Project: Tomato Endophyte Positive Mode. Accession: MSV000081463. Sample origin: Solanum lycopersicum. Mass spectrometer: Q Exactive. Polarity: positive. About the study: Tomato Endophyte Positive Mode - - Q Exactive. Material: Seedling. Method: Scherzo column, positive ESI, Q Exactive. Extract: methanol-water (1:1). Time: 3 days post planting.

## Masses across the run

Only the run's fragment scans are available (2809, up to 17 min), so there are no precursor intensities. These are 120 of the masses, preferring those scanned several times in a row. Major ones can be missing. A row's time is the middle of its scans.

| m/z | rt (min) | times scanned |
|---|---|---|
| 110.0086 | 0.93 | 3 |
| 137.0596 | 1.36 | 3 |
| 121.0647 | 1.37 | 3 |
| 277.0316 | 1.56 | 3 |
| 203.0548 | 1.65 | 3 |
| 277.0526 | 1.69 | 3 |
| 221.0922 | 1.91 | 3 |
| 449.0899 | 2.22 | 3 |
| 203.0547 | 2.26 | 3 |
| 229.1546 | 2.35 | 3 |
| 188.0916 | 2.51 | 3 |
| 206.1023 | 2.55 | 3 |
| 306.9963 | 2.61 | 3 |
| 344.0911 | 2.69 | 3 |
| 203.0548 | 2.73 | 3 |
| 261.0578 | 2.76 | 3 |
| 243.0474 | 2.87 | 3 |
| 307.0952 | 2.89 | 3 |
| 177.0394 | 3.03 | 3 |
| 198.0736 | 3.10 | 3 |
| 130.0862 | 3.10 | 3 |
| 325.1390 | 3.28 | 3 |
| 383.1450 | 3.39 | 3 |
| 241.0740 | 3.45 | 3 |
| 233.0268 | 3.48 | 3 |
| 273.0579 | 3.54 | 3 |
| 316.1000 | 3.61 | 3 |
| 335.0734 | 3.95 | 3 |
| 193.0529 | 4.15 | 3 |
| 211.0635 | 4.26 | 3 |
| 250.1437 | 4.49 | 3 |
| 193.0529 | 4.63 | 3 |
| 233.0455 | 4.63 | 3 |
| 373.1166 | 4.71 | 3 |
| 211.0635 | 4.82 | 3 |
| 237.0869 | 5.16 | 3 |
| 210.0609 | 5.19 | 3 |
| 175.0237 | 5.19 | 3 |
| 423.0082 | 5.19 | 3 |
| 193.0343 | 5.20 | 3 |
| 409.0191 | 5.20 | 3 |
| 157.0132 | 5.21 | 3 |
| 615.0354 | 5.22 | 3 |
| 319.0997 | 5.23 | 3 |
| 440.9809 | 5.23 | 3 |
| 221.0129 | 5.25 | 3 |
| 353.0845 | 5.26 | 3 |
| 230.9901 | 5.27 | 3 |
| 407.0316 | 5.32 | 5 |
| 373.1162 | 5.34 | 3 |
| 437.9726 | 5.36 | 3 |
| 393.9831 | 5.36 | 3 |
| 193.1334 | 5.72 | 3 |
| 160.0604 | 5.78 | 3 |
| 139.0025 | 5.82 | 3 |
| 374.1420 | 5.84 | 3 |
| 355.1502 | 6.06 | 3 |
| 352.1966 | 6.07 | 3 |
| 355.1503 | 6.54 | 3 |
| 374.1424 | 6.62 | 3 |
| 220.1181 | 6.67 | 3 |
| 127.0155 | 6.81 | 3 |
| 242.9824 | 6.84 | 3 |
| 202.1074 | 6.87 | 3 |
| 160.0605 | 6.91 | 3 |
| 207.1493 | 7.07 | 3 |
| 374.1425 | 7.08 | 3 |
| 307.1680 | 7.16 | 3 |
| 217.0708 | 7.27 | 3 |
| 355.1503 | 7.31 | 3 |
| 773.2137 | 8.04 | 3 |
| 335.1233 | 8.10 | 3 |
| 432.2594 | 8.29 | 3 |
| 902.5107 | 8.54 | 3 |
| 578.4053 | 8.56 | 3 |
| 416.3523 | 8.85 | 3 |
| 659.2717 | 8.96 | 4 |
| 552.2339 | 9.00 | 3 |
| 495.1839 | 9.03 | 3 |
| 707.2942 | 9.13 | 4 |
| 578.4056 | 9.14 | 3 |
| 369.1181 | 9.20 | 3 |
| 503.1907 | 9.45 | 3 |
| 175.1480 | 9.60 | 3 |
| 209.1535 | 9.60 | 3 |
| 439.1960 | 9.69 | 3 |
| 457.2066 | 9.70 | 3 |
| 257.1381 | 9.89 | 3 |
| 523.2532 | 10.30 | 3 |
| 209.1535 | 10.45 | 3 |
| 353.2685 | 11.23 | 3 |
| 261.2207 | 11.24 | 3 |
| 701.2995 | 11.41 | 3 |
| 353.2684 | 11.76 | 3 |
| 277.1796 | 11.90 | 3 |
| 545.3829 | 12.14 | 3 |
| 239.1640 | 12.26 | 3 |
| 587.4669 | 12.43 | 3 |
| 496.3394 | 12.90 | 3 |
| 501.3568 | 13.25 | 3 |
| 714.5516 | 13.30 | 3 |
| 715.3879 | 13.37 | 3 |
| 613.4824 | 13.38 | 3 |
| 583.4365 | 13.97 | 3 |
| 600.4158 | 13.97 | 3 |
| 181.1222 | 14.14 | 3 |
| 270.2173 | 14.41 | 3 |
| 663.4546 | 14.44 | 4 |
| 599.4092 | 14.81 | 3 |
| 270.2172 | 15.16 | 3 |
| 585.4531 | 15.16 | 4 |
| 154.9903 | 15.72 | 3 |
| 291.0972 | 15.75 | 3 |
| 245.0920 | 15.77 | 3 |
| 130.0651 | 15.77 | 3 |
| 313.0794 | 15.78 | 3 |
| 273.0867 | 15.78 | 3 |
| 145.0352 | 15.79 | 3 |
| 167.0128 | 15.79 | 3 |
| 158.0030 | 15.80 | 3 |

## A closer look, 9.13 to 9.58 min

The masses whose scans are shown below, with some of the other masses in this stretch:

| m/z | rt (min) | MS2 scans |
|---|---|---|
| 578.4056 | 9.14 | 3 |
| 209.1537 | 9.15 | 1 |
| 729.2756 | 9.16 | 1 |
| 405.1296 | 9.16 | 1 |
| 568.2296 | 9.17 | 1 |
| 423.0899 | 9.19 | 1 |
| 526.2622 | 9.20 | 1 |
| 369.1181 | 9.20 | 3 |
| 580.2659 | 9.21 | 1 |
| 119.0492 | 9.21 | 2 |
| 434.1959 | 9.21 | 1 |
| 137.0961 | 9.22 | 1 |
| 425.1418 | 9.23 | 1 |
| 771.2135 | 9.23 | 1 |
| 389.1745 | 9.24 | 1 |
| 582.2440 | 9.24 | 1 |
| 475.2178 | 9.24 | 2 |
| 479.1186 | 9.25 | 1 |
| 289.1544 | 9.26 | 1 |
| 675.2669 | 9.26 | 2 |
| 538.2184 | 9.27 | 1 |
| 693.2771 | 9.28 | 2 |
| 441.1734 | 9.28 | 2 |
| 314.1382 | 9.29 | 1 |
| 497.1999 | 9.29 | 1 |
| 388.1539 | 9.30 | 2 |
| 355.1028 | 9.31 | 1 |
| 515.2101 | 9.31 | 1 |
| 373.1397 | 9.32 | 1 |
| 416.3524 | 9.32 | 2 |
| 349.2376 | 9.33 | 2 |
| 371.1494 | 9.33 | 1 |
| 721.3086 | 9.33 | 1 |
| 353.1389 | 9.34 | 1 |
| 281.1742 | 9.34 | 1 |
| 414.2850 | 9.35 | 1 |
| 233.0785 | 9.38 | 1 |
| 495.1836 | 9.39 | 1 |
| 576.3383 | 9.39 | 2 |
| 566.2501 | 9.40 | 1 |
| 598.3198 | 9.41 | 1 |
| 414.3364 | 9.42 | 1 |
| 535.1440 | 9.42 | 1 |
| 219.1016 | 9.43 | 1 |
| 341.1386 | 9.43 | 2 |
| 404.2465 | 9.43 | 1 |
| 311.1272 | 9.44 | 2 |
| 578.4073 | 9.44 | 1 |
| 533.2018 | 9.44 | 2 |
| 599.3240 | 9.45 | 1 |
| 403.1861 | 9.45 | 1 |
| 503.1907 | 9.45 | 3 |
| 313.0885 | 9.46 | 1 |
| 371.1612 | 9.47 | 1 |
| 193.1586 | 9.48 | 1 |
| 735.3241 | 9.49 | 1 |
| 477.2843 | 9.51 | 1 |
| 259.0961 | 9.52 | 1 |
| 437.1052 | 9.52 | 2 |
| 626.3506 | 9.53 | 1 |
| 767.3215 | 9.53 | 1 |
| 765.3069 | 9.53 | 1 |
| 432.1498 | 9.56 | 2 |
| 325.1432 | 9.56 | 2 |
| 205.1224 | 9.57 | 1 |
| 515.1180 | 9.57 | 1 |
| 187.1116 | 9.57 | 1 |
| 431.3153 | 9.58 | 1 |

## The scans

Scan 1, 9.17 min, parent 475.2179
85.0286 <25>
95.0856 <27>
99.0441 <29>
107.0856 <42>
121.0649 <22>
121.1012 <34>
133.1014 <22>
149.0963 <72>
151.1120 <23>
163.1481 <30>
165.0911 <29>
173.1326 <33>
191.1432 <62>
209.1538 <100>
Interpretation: C22H35O11+; most likely C22H34O11 as [M+H]+. No structure assigned.
Peaks:
- 85.0286 = C4H5O2+
- 95.0856 = C7H11+
- 99.0441 = C5H7O2+
- 107.0856 = C8H11+
- 121.0649 = C8H9O+
- 121.1012 = C9H13+
- 133.1014 = C10H13+
- 149.0963 = C10H13O+
- 151.1120 = C10H15O+
- 163.1481 = C12H19+
- 165.0911 = C10H13O2+
- 173.1326 = C13H17+
- 191.1432 = C13H19O+
- 209.1538 = C13H21O2+

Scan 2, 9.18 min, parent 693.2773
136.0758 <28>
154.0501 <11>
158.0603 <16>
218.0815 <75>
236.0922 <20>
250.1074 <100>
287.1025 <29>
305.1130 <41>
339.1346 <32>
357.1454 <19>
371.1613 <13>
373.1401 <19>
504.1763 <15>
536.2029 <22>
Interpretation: C35H41N4O11+; most likely C35H40N4O11 as [M+H]+. No structure assigned. Class: Tetrapyrroles and derivatives. A better scan would help confirm this.
Peaks:
- 136.0758 = C8H10NO+
- 154.0501 = C7H8NO3+
- 158.0603 = C10H8NO+
- 218.0815 = C12H12NO3+
- 236.0922 = C12H14NO4+
- 250.1074 = C13H16NO4+
- 287.1025 = C15H15N2O4+
- 305.1130 = C15H17N2O5+
- 339.1346 = C19H19N2O4+
- 357.1454 = C19H21N2O5+
- 371.1613 = C20H23N2O5+
- 373.1401 = C19H21N2O6+
- 504.1763 = C27H26N3O7+
- 536.2029 = C28H30N3O8+

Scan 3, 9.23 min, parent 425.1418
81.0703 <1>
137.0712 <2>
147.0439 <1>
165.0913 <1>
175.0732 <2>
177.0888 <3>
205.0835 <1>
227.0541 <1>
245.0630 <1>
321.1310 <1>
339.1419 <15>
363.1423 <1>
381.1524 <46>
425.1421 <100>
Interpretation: C18H26NaO10+; most likely C18H26O10 as [M+Na]+. No structure assigned.
Peaks:
- 177.0888 = C9H14NaO2+
- 339.1419 = C15H24NaO7+ (C3H2O3 lost)
- 381.1524 = C17H26NaO8+ (CO2 lost)
- 425.1421 = C18H26NaO10+ (precursor)

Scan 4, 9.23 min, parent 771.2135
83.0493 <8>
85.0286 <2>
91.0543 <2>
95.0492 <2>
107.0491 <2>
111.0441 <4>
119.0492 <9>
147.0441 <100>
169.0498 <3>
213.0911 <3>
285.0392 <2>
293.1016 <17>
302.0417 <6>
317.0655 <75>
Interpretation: Ion formula C37H39O18+; adduct and structure open. Class: Flavonoids.
Peaks:
- 83.0493 = C5H7O+
- 111.0441 = C6H7O2+
- 119.0492 = C8H7O+
- 147.0441 = C9H7O2+
- 293.1016 = C15H17O6+
- 317.0655 = C16H13O7+

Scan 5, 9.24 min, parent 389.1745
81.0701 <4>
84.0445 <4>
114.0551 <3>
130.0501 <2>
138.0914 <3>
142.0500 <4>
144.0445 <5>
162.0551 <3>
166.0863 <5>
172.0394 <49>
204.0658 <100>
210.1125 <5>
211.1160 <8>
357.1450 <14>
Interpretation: Ranked ion formulas (unconfirmed): C17H29N2O6S+, score 0.10. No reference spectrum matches.

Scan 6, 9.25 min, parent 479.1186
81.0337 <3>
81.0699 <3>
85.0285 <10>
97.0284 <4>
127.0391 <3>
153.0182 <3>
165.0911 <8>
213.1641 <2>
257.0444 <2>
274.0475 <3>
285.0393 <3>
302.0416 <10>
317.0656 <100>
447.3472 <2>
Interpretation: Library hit: Isorhamnetin-3-O-glucoside; C22H22O12; [M+H]+; COc1cc(-c2oc3cc(O)cc(O)c3c(=O)c2OC2OC(CO)C(O)C(O)C2O)ccc1O. Isomers are not excluded.
Peaks:
- 85.0285 = C4H5O2+
- 97.0284 = C5H5O2+
- 153.0182 = C7H5O4+
- 257.0444 = C14H9O5+
- 285.0393 = C15H9O6+
- 302.0416 = C15H10O7+•
- 317.0656 = C16H13O7+

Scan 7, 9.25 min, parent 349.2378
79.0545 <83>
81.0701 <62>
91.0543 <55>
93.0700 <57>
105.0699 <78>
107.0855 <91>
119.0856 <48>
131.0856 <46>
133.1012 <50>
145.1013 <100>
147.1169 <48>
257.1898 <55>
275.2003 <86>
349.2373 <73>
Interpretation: Tentatively the lipid MG 18:4;O (C21H34O5, [M+H-H2O]+).
Peaks:
- 79.0545 = C6H7+
- 81.0701 = C6H9+
- 91.0543 = C7H7+
- 93.0700 = C7H9+
- 105.0699 = C8H9+
- 107.0855 = C8H11+
- 119.0856 = C9H11+
- 131.0856 = C10H11+
- 133.1012 = C10H13+
- 145.1013 = C11H13+
- 147.1169 = C11H15+
- 257.1898 = C18H25O+ (C3H8O3 lost)
- 275.2003 = C18H27O2+ (C3H6O2 lost)
- 349.2373 = C21H33O4+ (precursor)

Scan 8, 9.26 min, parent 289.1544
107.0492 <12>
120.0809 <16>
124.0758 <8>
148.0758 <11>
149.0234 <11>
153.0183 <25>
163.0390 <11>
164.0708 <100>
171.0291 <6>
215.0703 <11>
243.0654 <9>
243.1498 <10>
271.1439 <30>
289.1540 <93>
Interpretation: Ion formula C16H21N2O3+; adduct and structure open.
Peaks:
- 107.0492 = C7H7O+
- 120.0809 = C8H10N+
- 124.0758 = C7H10NO+
- 148.0758 = C9H10NO+
- 149.0234 = C8H5O3+
- 163.0390 = C9H7O3+
- 164.0708 = C9H10NO2+
- 215.0703 = C13H11O3+ (C3H10N2 lost)
- 243.1498 = C15H19N2O+ (CH2O2 lost)
- 271.1439 = C16H19N2O2+ (H2O lost)
- 289.1540 = C16H21N2O3+ (precursor)

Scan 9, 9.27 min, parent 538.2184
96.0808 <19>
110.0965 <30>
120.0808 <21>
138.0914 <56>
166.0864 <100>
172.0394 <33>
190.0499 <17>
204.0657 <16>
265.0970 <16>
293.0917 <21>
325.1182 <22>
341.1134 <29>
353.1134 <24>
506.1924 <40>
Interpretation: C28H32N3O8+; most likely C28H31N3O8 as [M+H]+. No structure assigned.
Peaks:
- 96.0808 = C6H10N+
- 110.0965 = C7H12N+
- 120.0808 = C8H10N+
- 138.0914 = C8H12NO+
- 166.0864 = C9H12NO2+
- 172.0394 = C10H6NO2+
- 190.0499 = C10H8NO3+
- 204.0657 = C11H10NO3+
- 265.0970 = C16H13N2O2+
- 293.0917 = C17H13N2O3+
- 325.1182 = C18H17N2O4+
- 341.1134 = C18H17N2O5+
- 353.1134 = C19H17N2O5+
- 506.1924 = C27H28N3O7+ (CH4O lost)

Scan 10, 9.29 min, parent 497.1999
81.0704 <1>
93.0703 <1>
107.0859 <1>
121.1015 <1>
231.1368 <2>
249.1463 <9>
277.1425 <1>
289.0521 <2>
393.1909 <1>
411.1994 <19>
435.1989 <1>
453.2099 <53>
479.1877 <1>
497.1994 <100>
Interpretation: Appears at about the same time as scan 1, and together they fit one molecule, C22H34O11, as [M+H]+ there and [M+Na]+ here. That would make the ion C22H34NaO11+.
Peaks:
- 249.1463 = C13H22NaO3+
- 411.1994 = C19H32NaO8+ (C3H2O3 lost)
- 453.2099 = C21H34NaO9+ (CO2 lost)
- 497.1994 = C22H34NaO11+ (precursor)

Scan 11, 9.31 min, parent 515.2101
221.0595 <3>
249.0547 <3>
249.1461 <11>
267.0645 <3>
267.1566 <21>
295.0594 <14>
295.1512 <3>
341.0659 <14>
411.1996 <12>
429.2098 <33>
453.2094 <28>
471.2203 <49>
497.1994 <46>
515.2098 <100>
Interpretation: C22H36NaO12+; most likely C22H36O12 as [M+Na]+. No structure assigned.
Peaks:
- 221.0595 = C15H9O2+
- 249.0547 = C16H9O3+
- 249.1461 = C13H22NaO3+
- 267.0645 = C16H11O4+
- 267.1566 = C13H24NaO4+
- 295.1512 = C14H24NaO5+
- 429.2098 = C19H34NaO9+ (C3H2O3 lost)
- 453.2094 = C21H34NaO9+ (CH2O3 lost)
- 471.2203 = C21H36NaO10+ (CO2 lost)
- 497.1994 = C22H34NaO11+ (H2O lost)
- 515.2098 = C22H36NaO12+ (precursor)

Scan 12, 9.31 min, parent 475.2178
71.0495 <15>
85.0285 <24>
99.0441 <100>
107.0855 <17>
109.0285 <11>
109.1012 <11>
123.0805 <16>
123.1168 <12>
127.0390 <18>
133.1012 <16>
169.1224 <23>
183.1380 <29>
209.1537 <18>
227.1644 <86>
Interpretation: C22H35O11+; most likely C22H34O11 as [M+H]+. No structure assigned.
Peaks:
- 71.0495 = C4H7O+
- 85.0285 = C4H5O2+
- 99.0441 = C5H7O2+
- 107.0855 = C8H11+
- 109.0285 = C6H5O2+
- 109.1012 = C8H13+
- 123.0805 = C8H11O+
- 123.1168 = C9H15+
- 127.0390 = C6H7O3+
- 133.1012 = C10H13+
- 169.1224 = C10H17O2+
- 183.1380 = C11H19O2+
- 209.1537 = C13H21O2+
- 227.1644 = C13H23O3+

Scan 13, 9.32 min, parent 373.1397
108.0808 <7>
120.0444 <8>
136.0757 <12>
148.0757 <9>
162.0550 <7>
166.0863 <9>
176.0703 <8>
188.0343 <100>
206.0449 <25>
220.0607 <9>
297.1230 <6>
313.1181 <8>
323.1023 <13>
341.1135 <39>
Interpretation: C19H21N2O6+; most likely C19H20N2O6 as [M+H]+. No structure assigned.
Peaks:
- 108.0808 = C7H10N+
- 120.0444 = C7H6NO+
- 136.0757 = C8H10NO+
- 148.0757 = C9H10NO+
- 162.0550 = C9H8NO2+
- 166.0863 = C9H12NO2+
- 176.0703 = C10H10NO2+
- 188.0343 = C10H6NO3+
- 206.0449 = C10H8NO4+
- 220.0607 = C11H10NO4+
- 297.1230 = C17H17N2O3+ (C2H4O3 lost)
- 313.1181 = C17H17N2O4+ (C2H4O2 lost)
- 323.1023 = C18H15N2O4+
- 341.1135 = C18H17N2O5+ (CH4O lost)

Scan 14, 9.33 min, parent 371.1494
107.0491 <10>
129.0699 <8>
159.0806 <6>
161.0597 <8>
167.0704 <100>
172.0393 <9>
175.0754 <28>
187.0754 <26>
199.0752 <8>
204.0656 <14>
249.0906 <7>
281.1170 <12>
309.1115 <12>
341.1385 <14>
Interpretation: Best ion formula, uncertain: C21H23O6+.
Candidates for C21H24O7 [M+H-H2O]+, with the chance of each:
- Simulanol, COc1cc(C2Oc3c(OC)cc(C=CCO)cc3C2CO)cc(OC)c1O (20%)
- none of these (80%)
Peaks:
- 107.0491 = C7H7O+
- 129.0699 = C10H9+
- 159.0806 = C11H11O+
- 161.0597 = C10H9O2+
- 167.0704 = C9H11O3+
- 175.0754 = C11H11O2+
- 187.0754 = C12H11O2+
- 199.0752 = C13H11O2+
- 249.0906 = C17H13O2+
- 281.1170 = C18H17O3+ (C3H6O3 lost)
- 309.1115 = C19H17O4+ (C2H6O2 lost)
- 341.1385 = C20H21O5+ (CH2O lost)

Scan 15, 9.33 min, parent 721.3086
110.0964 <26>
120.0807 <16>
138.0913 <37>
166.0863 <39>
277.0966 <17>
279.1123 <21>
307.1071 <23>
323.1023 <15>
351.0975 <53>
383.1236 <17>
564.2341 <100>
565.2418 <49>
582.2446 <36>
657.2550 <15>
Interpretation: Fragments with one fitting formula: 138.0913 C8H12NO+, 120.0807 C8H10N+, 110.0964 C7H12N+. Formula: undetermined. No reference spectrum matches.

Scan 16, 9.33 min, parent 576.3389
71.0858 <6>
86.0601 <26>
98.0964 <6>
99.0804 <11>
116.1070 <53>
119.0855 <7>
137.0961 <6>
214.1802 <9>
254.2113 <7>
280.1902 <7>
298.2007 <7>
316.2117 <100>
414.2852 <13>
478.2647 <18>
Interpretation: Best ion formula, uncertain: C28H50NO11+.
Peaks:
- 71.0858 = C5H11+
- 86.0601 = C4H8NO+
- 98.0964 = C6H12N+
- 99.0804 = C6H11O+
- 116.1070 = C6H14NO+
- 119.0855 = C9H11+
- 137.0961 = C9H13O+
- 214.1802 = C12H24NO2+
- 254.2113 = C15H28NO2+
- 280.1902 = C16H26NO3+
- 298.2007 = C16H28NO4+
- 316.2117 = C16H30NO5+
- 414.2852 = C22H40NO6+
- 478.2647 = C22H40NO10+ (C6H10O lost)

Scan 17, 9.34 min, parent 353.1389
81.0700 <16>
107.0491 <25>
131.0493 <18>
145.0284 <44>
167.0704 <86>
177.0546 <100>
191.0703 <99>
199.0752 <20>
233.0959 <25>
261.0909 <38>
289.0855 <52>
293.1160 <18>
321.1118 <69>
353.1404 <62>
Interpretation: Best ion formula, uncertain: C21H21O5+.
Peaks:
- 81.0700 = C6H9+
- 107.0491 = C7H7O+
- 131.0493 = C9H7O+
- 145.0284 = C9H5O2+
- 167.0704 = C9H11O3+
- 177.0546 = C10H9O3+
- 191.0703 = C11H11O3+
- 199.0752 = C13H11O2+
- 233.0959 = C17H13O+
- 261.0909 = C18H13O2+ (C3H8O3 lost)
- 289.0855 = C19H13O3+
- 293.1160 = C19H17O3+ (C2H4O2 lost)
- 321.1118 = C20H17O4+ (CH4O lost)
- 353.1404 = C21H21O5+ (precursor)

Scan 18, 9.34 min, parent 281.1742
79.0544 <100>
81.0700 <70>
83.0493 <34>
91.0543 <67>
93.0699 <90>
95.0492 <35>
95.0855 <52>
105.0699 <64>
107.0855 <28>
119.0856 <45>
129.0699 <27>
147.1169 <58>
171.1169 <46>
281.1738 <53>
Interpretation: Ion formula C16H25O4+; adduct and structure open.
Peaks:
- 79.0544 = C6H7+
- 81.0700 = C6H9+
- 83.0493 = C5H7O+
- 91.0543 = C7H7+
- 93.0699 = C7H9+
- 95.0492 = C6H7O+
- 95.0855 = C7H11+
- 105.0699 = C8H9+
- 107.0855 = C8H11+
- 119.0856 = C9H11+
- 129.0699 = C10H9+
- 147.1169 = C11H15+
- 171.1169 = C13H15+
- 281.1738 = C16H25O4+ (precursor)

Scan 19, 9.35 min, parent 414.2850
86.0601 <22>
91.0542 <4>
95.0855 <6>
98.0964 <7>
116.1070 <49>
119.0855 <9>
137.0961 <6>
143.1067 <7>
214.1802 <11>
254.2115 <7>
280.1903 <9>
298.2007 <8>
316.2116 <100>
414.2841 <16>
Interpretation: Best ion formula, uncertain: C22H40NO6+.
Peaks:
- 86.0601 = C4H8NO+
- 91.0542 = C7H7+
- 95.0855 = C7H11+
- 98.0964 = C6H12N+
- 116.1070 = C6H14NO+
- 119.0855 = C9H11+
- 137.0961 = C9H13O+
- 143.1067 = C8H15O2+
- 214.1802 = C12H24NO2+
- 254.2115 = C15H28NO2+
- 280.1903 = C16H26NO3+
- 298.2007 = C16H28NO4+
- 316.2116 = C16H30NO5+ (C6H10O lost)
- 414.2841 = C22H40NO6+ (precursor)

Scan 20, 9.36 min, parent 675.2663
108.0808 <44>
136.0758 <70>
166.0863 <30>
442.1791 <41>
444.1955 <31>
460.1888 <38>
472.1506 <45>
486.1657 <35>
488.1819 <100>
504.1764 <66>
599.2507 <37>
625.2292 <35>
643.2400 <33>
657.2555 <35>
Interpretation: C35H39N4O10+; most likely C35H38N4O10 as [M+H]+. No structure assigned.
Peaks:
- 108.0808 = C7H10N+
- 136.0758 = C8H10NO+
- 166.0863 = C9H12NO2+
- 442.1791 = C28H26O5+•
- 444.1955 = C31H26NO2+
- 472.1506 = C26H22N3O6+
- 486.1657 = C27H24N3O6+
- 488.1819 = C27H26N3O6+
- 504.1764 = C27H26N3O7+
- 599.2507 = C33H35N4O7+ (C2H4O3 lost)
- 625.2292 = C34H33N4O8+
- 643.2400 = C34H35N4O9+ (CH4O lost)
- 657.2555 = C35H37N4O9+ (H2O lost)

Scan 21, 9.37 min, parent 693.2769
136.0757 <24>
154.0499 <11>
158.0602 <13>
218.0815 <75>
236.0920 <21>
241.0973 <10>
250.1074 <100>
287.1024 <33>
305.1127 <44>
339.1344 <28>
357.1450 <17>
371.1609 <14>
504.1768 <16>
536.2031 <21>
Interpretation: C35H41N4O11+; most likely C35H40N4O11 as [M+H]+. No structure assigned. A better scan would help confirm this.
Peaks:
- 136.0757 = C8H10NO+
- 154.0499 = C7H8NO3+
- 158.0602 = C10H8NO+
- 218.0815 = C12H12NO3+
- 236.0920 = C12H14NO4+
- 241.0973 = C14H13N2O2+
- 250.1074 = C13H16NO4+
- 287.1024 = C15H15N2O4+
- 305.1127 = C15H17N2O5+
- 339.1344 = C19H19N2O4+
- 357.1450 = C19H21N2O5+
- 371.1609 = C20H23N2O5+
- 504.1768 = C27H26N3O7+
- 536.2031 = C28H30N3O8+

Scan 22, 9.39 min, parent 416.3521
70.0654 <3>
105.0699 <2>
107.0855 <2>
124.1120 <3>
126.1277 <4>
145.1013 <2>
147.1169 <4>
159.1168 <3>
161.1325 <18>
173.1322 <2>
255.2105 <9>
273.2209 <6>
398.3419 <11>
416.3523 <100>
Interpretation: [M+H]+, C27H45NO2, CC1CCC2(NC1)OC1CC3C4CCC5CC(O)CCC5(C)C4CCC3(C)C1C2C, Tomatidine [level 2]. (Lipids and lipid-like molecules / Steroids and steroid derivatives).
Peaks:
- 70.0654 = C4H8N+
- 105.0699 = C8H9+
- 107.0855 = C8H11+
- 124.1120 = C8H14N+
- 126.1277 = C8H16N+
- 145.1013 = C11H13+
- 147.1169 = C11H15+
- 159.1168 = C12H15+
- 161.1325 = C12H17+
- 173.1322 = C13H17+
- 255.2105 = C19H27+
- 273.2209 = C19H29O+
- 398.3419 = C27H44NO+ (H2O lost)
- 416.3523 = C27H46NO2+ (precursor)

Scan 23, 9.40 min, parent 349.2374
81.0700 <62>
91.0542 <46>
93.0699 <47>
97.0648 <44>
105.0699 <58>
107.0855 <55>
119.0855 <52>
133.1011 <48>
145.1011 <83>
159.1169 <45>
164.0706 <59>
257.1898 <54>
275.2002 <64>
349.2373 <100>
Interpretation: Ion formula C21H33O4+; adduct and structure open.
Candidates for C21H34O5 [M+H-H2O]+, with the chance of each:
- CCC=CCC1C(=O)C=CC1CCCCCCCC(=O)OCC(O)CO (38%)
- none of these (62%)
Peaks:
- 81.0700 = C6H9+
- 91.0542 = C7H7+
- 93.0699 = C7H9+
- 97.0648 = C6H9O+
- 105.0699 = C8H9+
- 107.0855 = C8H11+
- 119.0855 = C9H11+
- 133.1011 = C10H13+
- 145.1011 = C11H13+
- 159.1169 = C12H15+
- 257.1898 = C18H25O+ (C3H8O3 lost)
- 275.2002 = C18H27O2+ (C3H6O2 lost)
- 349.2373 = C21H33O4+ (precursor)

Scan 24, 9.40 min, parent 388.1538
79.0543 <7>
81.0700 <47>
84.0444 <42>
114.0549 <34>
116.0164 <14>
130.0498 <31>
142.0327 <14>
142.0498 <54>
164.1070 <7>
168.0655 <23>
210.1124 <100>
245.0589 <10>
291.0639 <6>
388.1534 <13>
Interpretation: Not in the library, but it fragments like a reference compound (CCC=CCCCNC(CCC(=O)NC(CS)C(=O)NCC(=O)O)C(=O)O) offset by -16.0313 = -CH4. 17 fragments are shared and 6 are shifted. Formula C16H25N3O6S, [M+H]+. The link is tentative.
Peaks:
- 81.0700 = C6H9+
- 84.0444 = C4H6NO+
- 114.0549 = C5H8NO2+
- 116.0164 = C4H6NOS+
- 130.0498 = C5H8NO3+
- 142.0327 = C6H8NOS+
- 142.0498 = C6H8NO3+
- 164.1070 = C10H14NO+
- 210.1124 = C11H16NO3+
- 245.0589 = C9H13N2O4S+
- 291.0639 = C10H15N2O6S+ (C6H11N lost)
- 388.1534 = C16H26N3O6S+ (precursor)

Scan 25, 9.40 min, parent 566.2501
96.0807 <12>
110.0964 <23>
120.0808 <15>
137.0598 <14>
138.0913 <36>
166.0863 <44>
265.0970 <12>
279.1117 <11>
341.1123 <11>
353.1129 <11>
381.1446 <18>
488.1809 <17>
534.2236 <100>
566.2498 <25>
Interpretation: Neutral losses: CH4O to 534.2236. Fragments with one fitting formula: 138.0913 C8H12NO+, 120.0808 C8H10N+, 110.0964 C7H12N+, 96.0807 C6H10N+. Ranked ion formulas (unconfirmed): C30H36N3O8+, score 0.12. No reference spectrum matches.

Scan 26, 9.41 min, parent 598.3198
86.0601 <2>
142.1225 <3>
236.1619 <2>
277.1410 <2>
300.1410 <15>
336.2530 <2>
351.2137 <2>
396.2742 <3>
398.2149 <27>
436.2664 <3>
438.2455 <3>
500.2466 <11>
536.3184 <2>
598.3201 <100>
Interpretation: Best ion formula, uncertain: C28H49NNaO11+. Another ion of the same compound would help confirm this.
Peaks:
- 86.0601 = C4H8NO+
- 142.1225 = C8H16NO+
- 236.1619 = C12H23NNaO2+
- 277.1410 = C14H22NaO4+
- 300.1410 = C12H23NNaO6+
- 336.2530 = C20H34NO3+
- 351.2137 = C18H32NaO5+
- 396.2742 = C22H38NO5+
- 398.2149 = C18H33NNaO7+
- 436.2664 = C22H39NNaO6+
- 438.2455 = C21H37NNaO7+
- 500.2466 = C22H39NNaO10+ (C6H10O lost)
- 536.3184 = C27H47NNaO8+ (CH2O3 lost)
- 598.3201 = C28H49NNaO11+ (precursor)

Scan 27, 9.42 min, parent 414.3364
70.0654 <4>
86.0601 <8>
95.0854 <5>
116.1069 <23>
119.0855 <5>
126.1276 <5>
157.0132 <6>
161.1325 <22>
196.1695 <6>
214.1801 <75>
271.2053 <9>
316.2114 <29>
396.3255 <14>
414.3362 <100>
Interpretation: C27H44NO2+; most likely C27H43NO2 as [M+H]+. No structure assigned. Class: Steroids and steroid derivatives.
Candidates for C27H43NO2 [M+H]+, with the chance of each:
- Solasodine, CC1CCC2(NC1)OC1CC3C4CC=C5CC(O)CCC5(C)C4CCC3(C)C1C2C (22%)
- CC1CCC2(NC1)OC1CC3C4CCC5CCC=C(O)C5(C)C4CCC3(C)C1C2C (8%)
- none of these (70%)
Peaks:
- 70.0654 = C4H8N+
- 86.0601 = C4H8NO+
- 95.0854 = C7H11+
- 116.1069 = C6H14NO+
- 119.0855 = C9H11+
- 126.1276 = C8H16N+
- 161.1325 = C12H17+
- 196.1695 = C12H22NO+
- 214.1801 = C12H24NO2+
- 271.2053 = C19H27O+
- 396.3255 = C27H42NO+ (H2O lost)
- 414.3362 = C27H44NO2+ (precursor)

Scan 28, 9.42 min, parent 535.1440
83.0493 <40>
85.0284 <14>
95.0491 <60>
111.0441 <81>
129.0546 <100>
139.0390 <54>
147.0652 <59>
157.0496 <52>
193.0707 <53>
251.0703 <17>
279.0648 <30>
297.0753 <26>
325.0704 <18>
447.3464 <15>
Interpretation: C25H27O13+; most likely C25H26O13 as [M+H]+. No structure assigned.
Peaks:
- 83.0493 = C5H7O+
- 85.0284 = C4H5O2+
- 95.0491 = C6H7O+
- 111.0441 = C6H7O2+
- 129.0546 = C6H9O3+
- 139.0390 = C7H7O3+
- 147.0652 = C6H11O4+
- 157.0496 = C7H9O4+
- 193.0707 = C7H13O6+
- 251.0703 = C16H11O3+
- 279.0648 = C17H11O4+
- 297.0753 = C17H13O5+
- 325.0704 = C18H13O6+

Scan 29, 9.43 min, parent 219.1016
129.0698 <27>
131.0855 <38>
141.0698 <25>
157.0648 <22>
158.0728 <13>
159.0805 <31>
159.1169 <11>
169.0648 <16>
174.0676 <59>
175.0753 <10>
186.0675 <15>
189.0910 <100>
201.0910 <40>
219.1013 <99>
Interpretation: Ion formula C13H15O3+; adduct and structure open.
Peaks:
- 129.0698 = C10H9+ (C3H6O3 lost)
- 131.0855 = C10H11+ (C3H4O3 lost)
- 141.0698 = C11H9+ (C2H6O3 lost)
- 157.0648 = C11H9O+ (C2H6O2 lost)
- 158.0728 = C11H10O+•
- 159.0805 = C11H11O+ (C2H4O2 lost)
- 169.0648 = C12H9O+
- 174.0676 = C11H10O2+•
- 175.0753 = C11H11O2+ (C2H4O lost)
- 186.0675 = C12H10O2+•
- 189.0910 = C12H13O2+ (CH2O lost)
- 201.0910 = C13H13O2+ (H2O lost)
- 219.1013 = C13H15O3+ (precursor)

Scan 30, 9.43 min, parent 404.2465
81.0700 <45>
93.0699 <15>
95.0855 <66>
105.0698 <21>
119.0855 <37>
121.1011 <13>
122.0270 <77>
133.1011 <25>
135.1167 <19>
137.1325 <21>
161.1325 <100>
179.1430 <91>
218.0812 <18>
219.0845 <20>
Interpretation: C20H38NO5S+; most likely C20H37NO5S as [M+H]+. No structure assigned.
Peaks:
- 81.0700 = C6H9+
- 93.0699 = C7H9+
- 95.0855 = C7H11+
- 105.0698 = C8H9+
- 119.0855 = C9H11+
- 121.1011 = C9H13+
- 122.0270 = C3H8NO2S+
- 133.1011 = C10H13+
- 135.1167 = C10H15+
- 137.1325 = C10H17+
- 161.1325 = C12H17+
- 179.1430 = C12H19O+
- 219.0845 = C13H15OS+

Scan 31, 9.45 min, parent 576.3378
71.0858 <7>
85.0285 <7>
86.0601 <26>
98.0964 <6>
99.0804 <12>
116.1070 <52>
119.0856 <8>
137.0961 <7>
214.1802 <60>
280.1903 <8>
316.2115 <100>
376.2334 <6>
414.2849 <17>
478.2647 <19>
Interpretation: Best ion formula, uncertain: C28H50NO11+.
Peaks:
- 71.0858 = C5H11+
- 85.0285 = C4H5O2+
- 86.0601 = C4H8NO+
- 98.0964 = C6H12N+
- 99.0804 = C6H11O+
- 116.1070 = C6H14NO+
- 119.0856 = C9H11+
- 137.0961 = C9H13O+
- 214.1802 = C12H24NO2+
- 280.1903 = C16H26NO3+
- 316.2115 = C16H30NO5+
- 376.2334 = C18H34NO7+
- 414.2849 = C22H40NO6+
- 478.2647 = C22H40NO10+ (C6H10O lost)

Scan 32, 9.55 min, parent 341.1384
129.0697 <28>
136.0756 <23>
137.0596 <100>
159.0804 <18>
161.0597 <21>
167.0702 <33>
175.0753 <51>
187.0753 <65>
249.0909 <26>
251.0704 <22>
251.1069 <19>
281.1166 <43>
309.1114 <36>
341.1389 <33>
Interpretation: Ion formula C20H21O5+; adduct and structure open.
Peaks:
- 129.0697 = C10H9+
- 137.0596 = C8H9O2+
- 159.0804 = C11H11O+
- 161.0597 = C10H9O2+
- 167.0702 = C9H11O3+
- 175.0753 = C11H11O2+
- 187.0753 = C12H11O2+
- 249.0909 = C17H13O2+ (C3H8O3 lost)
- 251.0704 = C16H11O3+ (C4H10O2 lost)
- 251.1069 = C17H15O2+ (C3H6O3 lost)
- 281.1166 = C18H17O3+ (C2H4O2 lost)
- 309.1114 = C19H17O4+ (CH4O lost)
- 341.1389 = C20H21O5+ (precursor)

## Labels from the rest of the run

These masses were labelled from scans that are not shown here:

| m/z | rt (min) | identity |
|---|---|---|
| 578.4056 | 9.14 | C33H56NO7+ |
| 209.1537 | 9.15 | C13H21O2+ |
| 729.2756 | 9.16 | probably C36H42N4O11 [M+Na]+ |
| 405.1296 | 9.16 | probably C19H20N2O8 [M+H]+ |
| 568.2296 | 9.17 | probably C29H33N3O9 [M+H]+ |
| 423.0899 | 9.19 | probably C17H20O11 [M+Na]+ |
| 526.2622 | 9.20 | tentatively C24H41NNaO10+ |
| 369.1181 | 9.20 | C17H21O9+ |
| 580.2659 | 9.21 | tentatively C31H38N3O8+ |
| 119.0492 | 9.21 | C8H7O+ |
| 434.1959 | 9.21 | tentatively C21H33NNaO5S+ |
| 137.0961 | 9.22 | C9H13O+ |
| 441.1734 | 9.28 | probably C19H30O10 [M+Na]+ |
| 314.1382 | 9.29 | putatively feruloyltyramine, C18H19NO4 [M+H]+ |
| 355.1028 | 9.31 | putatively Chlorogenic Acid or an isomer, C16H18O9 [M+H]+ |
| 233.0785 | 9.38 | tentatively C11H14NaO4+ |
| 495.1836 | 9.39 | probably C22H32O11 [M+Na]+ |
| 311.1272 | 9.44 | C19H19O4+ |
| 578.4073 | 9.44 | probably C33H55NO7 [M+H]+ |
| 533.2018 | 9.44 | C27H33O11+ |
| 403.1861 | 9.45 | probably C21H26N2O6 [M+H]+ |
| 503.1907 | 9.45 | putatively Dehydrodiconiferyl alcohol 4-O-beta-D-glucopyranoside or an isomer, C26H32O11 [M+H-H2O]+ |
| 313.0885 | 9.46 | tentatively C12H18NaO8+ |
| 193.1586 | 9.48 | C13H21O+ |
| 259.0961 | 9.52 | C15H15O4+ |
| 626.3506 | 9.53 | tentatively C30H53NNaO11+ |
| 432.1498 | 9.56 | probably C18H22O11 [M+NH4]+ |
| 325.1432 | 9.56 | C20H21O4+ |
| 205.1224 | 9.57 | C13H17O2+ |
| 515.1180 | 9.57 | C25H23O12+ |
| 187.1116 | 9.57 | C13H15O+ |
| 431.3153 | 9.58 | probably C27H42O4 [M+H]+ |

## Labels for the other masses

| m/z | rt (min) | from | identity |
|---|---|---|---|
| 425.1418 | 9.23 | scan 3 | probably C18H26O10 [M+Na]+ |
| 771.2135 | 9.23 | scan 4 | C37H39O18+ |
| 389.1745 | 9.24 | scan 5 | unknown |
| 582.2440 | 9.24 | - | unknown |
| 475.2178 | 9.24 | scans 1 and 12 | probably C22H34O11 [M+H]+ |
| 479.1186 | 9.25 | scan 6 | putatively Isorhamnetin-3-O-glucoside or an isomer, C22H22O12 [M+H]+ |
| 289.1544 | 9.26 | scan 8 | C16H21N2O3+ |
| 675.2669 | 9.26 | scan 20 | probably C35H38N4O10 [M+H]+ |
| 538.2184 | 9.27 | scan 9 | probably C28H31N3O8 [M+H]+ |
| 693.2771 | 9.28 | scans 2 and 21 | probably C35H40N4O11 [M+H]+ |
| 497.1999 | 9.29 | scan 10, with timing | probably [M+Na]+ of the molecule that gives 475.2178 (C22H34O11) |
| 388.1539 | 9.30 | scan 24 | probably C16H25N3O6S [M+H]+ |
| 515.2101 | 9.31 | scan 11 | probably C22H36O12 [M+Na]+ |
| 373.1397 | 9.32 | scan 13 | probably C19H20N2O6 [M+H]+ |
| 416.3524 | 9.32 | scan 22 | putatively Tomatidine, C27H45NO2 [M+H]+ |
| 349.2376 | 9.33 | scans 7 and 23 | tentatively MG 18:4;O, C21H34O5 [M+H-H2O]+ |
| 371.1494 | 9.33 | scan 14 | tentatively C21H23O6+ |
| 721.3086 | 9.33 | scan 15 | unknown |
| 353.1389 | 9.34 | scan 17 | tentatively C21H21O5+ |
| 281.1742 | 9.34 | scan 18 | C16H25O4+ |
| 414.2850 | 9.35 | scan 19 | tentatively C22H40NO6+ |
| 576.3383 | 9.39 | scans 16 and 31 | tentatively C28H50NO11+ |
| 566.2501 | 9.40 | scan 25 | unknown |
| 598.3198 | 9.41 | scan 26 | tentatively C28H49NNaO11+ |
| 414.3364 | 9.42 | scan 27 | probably C27H43NO2 [M+H]+ |
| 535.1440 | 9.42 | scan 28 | probably C25H26O13 [M+H]+ |
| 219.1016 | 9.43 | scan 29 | C13H15O3+ |
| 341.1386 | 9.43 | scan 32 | C20H21O5+ |
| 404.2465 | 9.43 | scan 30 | probably C20H37NO5S [M+H]+ |
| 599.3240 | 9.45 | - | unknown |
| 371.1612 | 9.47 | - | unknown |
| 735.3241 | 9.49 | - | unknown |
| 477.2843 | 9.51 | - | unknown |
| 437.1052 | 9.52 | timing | probably [M+Na]+ of the molecule that gives 432.1498 (C18H22O11) |
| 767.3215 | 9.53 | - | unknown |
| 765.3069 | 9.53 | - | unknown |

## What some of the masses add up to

- At 9.24 min, 2 masses probably come from one molecule, C22H34O11: 475.2178 [M+H]+ and 497.1999 [M+Na]+.
- At 9.56 min, 2 masses probably come from one molecule, C18H22O11: 432.1498 [M+NH4]+ and 437.1052 [M+Na]+.